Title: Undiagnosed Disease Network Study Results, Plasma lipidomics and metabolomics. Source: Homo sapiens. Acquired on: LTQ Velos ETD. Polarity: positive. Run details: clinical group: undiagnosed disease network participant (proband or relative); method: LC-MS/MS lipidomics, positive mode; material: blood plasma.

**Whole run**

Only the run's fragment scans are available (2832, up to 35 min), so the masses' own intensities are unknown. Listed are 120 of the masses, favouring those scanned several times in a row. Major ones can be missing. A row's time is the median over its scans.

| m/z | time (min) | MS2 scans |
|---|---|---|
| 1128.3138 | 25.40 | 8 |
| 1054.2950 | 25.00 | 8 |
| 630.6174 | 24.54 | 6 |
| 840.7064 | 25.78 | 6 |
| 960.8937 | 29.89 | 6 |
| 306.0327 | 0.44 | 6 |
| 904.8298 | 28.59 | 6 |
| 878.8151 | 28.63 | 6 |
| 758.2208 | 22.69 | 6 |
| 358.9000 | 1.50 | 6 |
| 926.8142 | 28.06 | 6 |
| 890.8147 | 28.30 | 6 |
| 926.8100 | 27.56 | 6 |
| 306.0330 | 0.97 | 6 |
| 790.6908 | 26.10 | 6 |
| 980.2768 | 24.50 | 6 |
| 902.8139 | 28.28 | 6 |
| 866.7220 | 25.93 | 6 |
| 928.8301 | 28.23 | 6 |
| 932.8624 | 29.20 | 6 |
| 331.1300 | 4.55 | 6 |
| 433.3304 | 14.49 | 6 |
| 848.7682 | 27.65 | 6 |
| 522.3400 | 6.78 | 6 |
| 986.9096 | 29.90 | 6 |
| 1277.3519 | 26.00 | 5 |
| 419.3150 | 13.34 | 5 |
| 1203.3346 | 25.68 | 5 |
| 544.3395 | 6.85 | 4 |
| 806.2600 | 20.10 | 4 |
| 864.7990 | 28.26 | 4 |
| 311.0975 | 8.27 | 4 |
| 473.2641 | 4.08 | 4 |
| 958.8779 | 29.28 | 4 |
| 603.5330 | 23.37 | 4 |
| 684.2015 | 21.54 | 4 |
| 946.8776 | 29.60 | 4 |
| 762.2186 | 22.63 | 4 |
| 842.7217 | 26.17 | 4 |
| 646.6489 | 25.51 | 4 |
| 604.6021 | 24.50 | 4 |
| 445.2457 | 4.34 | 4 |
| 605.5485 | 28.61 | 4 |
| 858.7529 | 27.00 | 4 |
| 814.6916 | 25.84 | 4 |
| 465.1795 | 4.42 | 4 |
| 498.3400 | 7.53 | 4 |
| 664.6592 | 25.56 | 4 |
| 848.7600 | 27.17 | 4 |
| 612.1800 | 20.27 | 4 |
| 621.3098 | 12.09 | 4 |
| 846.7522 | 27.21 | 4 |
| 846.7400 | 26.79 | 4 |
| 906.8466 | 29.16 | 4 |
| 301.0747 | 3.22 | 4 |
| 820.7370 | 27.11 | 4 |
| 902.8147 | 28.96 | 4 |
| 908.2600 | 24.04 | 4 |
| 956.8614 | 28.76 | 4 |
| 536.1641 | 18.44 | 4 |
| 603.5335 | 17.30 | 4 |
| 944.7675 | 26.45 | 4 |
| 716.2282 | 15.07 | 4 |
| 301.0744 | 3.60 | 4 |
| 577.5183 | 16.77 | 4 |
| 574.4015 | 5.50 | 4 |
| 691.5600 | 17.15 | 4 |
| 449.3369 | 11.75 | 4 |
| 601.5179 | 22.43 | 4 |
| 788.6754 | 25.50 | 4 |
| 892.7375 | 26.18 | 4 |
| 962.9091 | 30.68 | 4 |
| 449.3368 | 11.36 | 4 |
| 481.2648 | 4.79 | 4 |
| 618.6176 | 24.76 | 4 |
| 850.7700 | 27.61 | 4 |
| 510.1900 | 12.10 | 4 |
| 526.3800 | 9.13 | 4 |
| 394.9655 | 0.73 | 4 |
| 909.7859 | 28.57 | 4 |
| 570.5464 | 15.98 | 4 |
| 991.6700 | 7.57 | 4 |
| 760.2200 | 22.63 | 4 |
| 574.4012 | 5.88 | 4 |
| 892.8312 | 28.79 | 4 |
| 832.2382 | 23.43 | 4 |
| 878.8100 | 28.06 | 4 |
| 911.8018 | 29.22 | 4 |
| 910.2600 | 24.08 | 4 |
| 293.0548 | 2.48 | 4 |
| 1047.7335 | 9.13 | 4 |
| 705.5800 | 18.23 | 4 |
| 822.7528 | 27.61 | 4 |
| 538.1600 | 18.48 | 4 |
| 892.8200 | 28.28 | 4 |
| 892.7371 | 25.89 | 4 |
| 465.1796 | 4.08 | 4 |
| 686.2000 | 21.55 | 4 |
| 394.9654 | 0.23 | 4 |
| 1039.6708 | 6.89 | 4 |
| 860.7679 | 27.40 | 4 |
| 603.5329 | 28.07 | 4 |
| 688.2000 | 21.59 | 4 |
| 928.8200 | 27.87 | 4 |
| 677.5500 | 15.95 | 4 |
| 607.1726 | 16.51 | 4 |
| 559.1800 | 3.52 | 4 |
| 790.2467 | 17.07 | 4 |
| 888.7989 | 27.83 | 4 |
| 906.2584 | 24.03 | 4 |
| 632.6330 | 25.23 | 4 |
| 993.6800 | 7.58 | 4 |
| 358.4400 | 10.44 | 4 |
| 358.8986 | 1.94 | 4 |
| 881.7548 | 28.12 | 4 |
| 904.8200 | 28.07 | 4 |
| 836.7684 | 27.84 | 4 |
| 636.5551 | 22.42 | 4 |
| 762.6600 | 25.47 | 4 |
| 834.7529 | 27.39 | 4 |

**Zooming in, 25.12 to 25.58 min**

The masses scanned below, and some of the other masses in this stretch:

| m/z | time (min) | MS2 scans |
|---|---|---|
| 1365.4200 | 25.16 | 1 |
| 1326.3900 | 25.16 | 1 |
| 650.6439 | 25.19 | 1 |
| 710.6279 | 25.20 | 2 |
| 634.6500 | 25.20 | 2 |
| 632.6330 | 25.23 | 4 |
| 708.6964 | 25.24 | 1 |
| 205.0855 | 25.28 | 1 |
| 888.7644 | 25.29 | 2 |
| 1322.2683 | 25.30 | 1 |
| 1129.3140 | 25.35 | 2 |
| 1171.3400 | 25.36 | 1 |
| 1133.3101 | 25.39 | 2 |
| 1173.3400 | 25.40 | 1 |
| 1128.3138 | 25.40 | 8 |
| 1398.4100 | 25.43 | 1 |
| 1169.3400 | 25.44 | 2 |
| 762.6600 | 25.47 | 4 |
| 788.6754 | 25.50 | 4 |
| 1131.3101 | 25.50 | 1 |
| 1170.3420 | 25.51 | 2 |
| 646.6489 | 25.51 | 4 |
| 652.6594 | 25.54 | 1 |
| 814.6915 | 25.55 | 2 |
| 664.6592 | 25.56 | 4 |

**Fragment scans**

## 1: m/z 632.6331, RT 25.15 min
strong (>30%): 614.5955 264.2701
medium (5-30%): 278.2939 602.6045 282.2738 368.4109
Ion formula probably C42H82NO2+. A better scan would help confirm this.

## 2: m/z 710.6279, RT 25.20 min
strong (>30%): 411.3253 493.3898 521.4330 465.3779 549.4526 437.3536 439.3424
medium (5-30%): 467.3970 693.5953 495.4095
Composition C43H84NO6+; not identified further. A better scan would help confirm this. Some main peaks are unassigned, so the spectrum may be mixed.

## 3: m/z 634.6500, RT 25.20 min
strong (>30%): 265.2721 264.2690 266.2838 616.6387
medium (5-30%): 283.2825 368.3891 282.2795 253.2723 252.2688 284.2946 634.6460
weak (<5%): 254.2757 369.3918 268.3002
Ion formula probably C42H84NO2+. Confidence 0.59.
Annotated peaks: 252.2688 C17H34N+ | 264.2690 C18H34N+ | 266.2838 C18H36N+ | 282.2795 C18H36NO+ | 284.2946 C18H38NO+ | 368.3891 C24H50NO+ | 616.6387 C42H82NO+ | 634.6460 C42H84NO2+ (precursor)
Candidates for C42H83NO2 [M+H]+, with the chance of each: N-[(E,2S,3R)-3-hydroxyoctadec-4-en-2-yl]tetracosanamide, CCCCCCCCCCCCCC=CC(O)C(C)NC(=O)CCCCCCCCCCCCCCCCCCCCCCC (0.12) | CCCCCCCCCCCCCC=CC(O)CCNC(=O)CCCCCCCCCCCCCCCCCCCCCCC (in silico) (0.05) | CCCCCCCCCCCCCC=CCC(CO)NC(=O)CCCCCCCCCCCCCCCCCCCCCCC (in silico) (0.03) | not listed (0.80)

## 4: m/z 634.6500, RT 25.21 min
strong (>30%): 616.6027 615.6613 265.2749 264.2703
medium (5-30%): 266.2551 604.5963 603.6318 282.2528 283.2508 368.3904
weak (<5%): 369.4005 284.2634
Ion formula probably C42H84NO2+. A better scan would help confirm this. Some main peaks are unassigned, so the spectrum may be mixed.

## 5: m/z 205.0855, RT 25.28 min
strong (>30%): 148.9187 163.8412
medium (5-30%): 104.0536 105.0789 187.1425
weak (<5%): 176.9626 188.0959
Ion formula probably C12H13O3+. A better scan would help confirm this. Some main peaks are unassigned, so the spectrum may be mixed.

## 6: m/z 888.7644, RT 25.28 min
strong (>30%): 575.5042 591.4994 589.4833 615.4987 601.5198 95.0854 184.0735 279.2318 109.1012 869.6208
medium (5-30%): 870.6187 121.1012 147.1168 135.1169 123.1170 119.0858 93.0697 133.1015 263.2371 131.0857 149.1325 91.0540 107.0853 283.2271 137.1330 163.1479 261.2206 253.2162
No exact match. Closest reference: TG 51:3 ([M+NH4]+ 860.7702), shifted by +27.9949 (+CO). Likely C55H98O7, observed as [M+NH4]+. The scaffold is a hypothesis.
Annotated peaks: 91.0540 C7H7+ | 93.0697 C7H9+ | 95.0854 C7H11+ | 107.0853 C8H11+ | 109.1012 C8H13+ | 119.0858 C9H11+ | 121.1012 C9H13+ | 123.1170 C9H15+ | 133.1015 C10H13+ | 135.1169 C10H15+ | 137.1330 C10H17+ | 147.1168 C11H15+ | 149.1325 C11H17+ | 163.1479 C12H19+ | 253.2162 C16H29O2+ | 261.2206 C18H29O+ | 263.2371 C18H31O+ | 279.2318 C18H31O2+ | 575.5042 C37H67O4+ | 589.4833 C37H65O5+ | 591.4994 C37H67O5+ | 601.5198 C39H69O4+ | 615.4987 C39H67O5+

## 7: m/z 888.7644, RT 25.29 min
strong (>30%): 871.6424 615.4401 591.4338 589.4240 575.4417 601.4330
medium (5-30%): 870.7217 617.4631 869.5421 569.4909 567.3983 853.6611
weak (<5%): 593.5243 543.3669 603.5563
Composition C55H102NO7+; not identified further. A better scan would help confirm this. Some main peaks are unassigned, so the spectrum may be mixed.

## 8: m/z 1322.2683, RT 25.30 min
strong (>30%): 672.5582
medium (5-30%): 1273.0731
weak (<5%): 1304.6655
Ion formula probably C84H166N2NaO6+. This ion alone may not settle the call. Some main peaks are unassigned, so the spectrum may be mixed.

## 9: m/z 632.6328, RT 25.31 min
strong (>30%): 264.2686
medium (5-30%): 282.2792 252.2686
Fragments are those of a ceramide. Mass fits Cer 18:1;O2/24:0, C42H83NO3, as [M+H-H2O]+.
Annotated peaks: 252.2686 C17H34N+ | 264.2686 C18H34N+ | 282.2792 C18H36NO+

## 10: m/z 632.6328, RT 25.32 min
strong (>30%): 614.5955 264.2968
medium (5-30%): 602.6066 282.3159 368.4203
Composition C42H82NO2+; not identified further. A better scan would help confirm this. Some main peaks are unassigned, so the spectrum may be mixed.

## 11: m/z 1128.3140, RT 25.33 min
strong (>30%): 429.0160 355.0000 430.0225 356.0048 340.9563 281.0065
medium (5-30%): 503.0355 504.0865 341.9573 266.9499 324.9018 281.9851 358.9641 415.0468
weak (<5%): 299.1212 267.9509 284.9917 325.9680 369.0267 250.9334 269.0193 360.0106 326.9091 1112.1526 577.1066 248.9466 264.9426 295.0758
Likely siloxane background ion. A better scan would help confirm this. Confidence 0.93.

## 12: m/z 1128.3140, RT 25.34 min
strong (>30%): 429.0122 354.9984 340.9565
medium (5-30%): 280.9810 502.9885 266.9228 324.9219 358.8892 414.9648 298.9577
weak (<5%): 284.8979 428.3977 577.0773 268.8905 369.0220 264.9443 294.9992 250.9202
Likely siloxane background ion. A better scan would help confirm this. Confidence 0.93.

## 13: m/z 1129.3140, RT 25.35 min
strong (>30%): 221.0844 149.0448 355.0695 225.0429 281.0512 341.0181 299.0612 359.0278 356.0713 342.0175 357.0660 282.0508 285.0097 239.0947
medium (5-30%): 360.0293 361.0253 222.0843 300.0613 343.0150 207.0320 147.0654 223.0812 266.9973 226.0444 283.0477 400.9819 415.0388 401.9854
Low-mass fragments fit 147.0654 C6H11O4+.

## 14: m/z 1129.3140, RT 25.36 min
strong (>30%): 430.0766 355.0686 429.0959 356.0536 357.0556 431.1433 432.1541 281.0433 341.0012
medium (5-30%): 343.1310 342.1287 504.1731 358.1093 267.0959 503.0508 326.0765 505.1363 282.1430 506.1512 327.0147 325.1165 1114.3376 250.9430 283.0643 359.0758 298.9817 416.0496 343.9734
Likely siloxane background ion. A better scan would help confirm this. Confidence 0.93.

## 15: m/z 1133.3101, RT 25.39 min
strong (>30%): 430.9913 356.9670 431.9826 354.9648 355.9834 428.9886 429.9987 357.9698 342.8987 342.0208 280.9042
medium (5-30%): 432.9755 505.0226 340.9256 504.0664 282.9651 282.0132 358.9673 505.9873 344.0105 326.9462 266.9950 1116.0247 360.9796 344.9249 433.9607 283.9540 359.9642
Likely siloxane background ion. A better scan would help confirm this. Confidence 0.93.

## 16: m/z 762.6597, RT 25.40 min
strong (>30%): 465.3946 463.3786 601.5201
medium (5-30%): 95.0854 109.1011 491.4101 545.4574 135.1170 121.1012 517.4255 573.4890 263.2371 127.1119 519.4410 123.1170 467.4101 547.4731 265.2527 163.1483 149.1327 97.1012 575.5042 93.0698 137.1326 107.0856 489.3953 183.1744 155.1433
[M+NH4]+ of TG 44:3, C47H84O6 (rule-based lipid annotation).
Annotated peaks: 93.0698 C7H9+ | 95.0854 C7H11+ | 97.1012 C7H13+ | 107.0856 C8H11+ | 109.1011 C8H13+ | 121.1012 C9H13+ | 123.1170 C9H15+ | 127.1119 C8H15O+ | 135.1170 C10H15+ | 137.1326 C10H17+ | 149.1327 C11H17+ | 155.1433 C10H19O+ | 163.1483 C12H19+ | 183.1744 C12H23O+ | 263.2371 C18H31O+ | 265.2527 C18H33O+ | 463.3786 C29H51O4+ | 465.3946 C29H53O4+ | 467.4101 C29H55O4+ | 489.3953 C31H53O4+ | 491.4101 C31H55O4+ | 517.4255 C33H57O4+ | 519.4410 C33H59O4+ | 545.4574 C35H61O4+ | 547.4731 C35H63O4+ | 573.4890 C37H65O4+ | 575.5042 C37H67O4+ | 601.5201 C39H69O4+

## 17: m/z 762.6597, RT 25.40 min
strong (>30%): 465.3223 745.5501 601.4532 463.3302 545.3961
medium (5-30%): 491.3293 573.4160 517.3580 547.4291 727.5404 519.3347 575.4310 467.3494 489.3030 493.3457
Ion formula probably C47H88NO6+. A better scan would help confirm this. Some main peaks are unassigned, so the spectrum may be mixed.

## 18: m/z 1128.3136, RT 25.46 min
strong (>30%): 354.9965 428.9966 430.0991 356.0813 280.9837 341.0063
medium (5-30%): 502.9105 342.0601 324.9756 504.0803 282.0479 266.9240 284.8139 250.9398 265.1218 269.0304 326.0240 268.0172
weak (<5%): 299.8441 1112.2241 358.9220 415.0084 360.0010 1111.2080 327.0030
Likely siloxane background ion. A better scan would help confirm this. Confidence 0.93.

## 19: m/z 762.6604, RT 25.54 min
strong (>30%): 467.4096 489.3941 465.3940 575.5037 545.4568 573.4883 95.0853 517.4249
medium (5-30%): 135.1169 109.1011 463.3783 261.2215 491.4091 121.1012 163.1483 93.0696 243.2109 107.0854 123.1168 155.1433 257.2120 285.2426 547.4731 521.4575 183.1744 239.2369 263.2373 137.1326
[M+NH4]+ of TG 44:3, C47H84O6 (rule-based lipid annotation). Sum composition; the individual chains are not resolved.
Annotated peaks: 93.0696 C7H9+ | 95.0853 C7H11+ | 107.0854 C8H11+ | 109.1011 C8H13+ | 121.1012 C9H13+ | 123.1168 C9H15+ | 135.1169 C10H15+ | 137.1326 C10H17+ | 155.1433 C10H19O+ | 163.1483 C12H19+ | 183.1744 C12H23O+ | 239.2369 C16H31O+ | 243.2109 C18H27+ | 257.2120 C15H29O3+ | 261.2215 C18H29O+ | 263.2373 C18H31O+ | 285.2426 C17H33O3+ | 463.3783 C29H51O4+ | 465.3940 C29H53O4+ | 467.4096 C29H55O4+ | 489.3941 C31H53O4+ | 491.4091 C31H55O4+ | 517.4249 C33H57O4+ | 521.4575 C33H61O4+ | 545.4568 C35H61O4+ | 547.4731 C35H63O4+ | 573.4883 C37H65O4+ | 575.5037 C37H67O4+

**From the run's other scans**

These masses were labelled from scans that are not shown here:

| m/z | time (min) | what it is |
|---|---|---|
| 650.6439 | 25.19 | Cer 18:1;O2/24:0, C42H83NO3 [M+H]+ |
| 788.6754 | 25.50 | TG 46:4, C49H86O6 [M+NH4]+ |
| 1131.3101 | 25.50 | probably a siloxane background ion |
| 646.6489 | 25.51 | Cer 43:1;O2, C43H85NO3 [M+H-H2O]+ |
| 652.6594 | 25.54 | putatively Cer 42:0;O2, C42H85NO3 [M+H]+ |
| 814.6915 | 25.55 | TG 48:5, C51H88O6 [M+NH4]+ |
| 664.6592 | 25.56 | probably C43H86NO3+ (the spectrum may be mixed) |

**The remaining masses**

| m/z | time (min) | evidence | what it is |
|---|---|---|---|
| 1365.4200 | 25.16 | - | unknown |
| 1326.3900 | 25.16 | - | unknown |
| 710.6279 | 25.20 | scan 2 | probably C43H84NO6+ (the spectrum may be mixed) |
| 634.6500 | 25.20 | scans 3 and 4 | tentatively C42H84NO2+ |
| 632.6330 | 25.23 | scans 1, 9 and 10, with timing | probably [M+H-H2O]+ of the molecule that gives 650.6439 (Cer 18:1;O2/24:0) |
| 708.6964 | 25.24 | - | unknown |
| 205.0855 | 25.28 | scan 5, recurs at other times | tentatively C12H13O3+ (the spectrum may be mixed) (perhaps background, or a peak's tail) |
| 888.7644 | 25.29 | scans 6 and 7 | probably C55H98O7 [M+NH4]+ |
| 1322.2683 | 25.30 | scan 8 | tentatively C84H166N2NaO6+ (the spectrum may be mixed) |
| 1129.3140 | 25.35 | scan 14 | probably a siloxane background ion |
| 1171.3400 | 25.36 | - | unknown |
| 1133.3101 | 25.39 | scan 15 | probably a siloxane background ion |
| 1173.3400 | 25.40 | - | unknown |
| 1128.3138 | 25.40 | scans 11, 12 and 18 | probably a siloxane background ion |
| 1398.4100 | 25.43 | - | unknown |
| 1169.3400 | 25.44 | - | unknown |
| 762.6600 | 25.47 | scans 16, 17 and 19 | TG 44:3, C47H84O6 [M+NH4]+ |
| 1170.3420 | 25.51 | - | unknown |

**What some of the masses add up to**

- At 25.19 min, 2 masses probably come from one molecule, Cer 18:1;O2/24:0 (C42H83NO3): 650.6439 [M+H]+ and 632.6330 [M+H-H2O]+.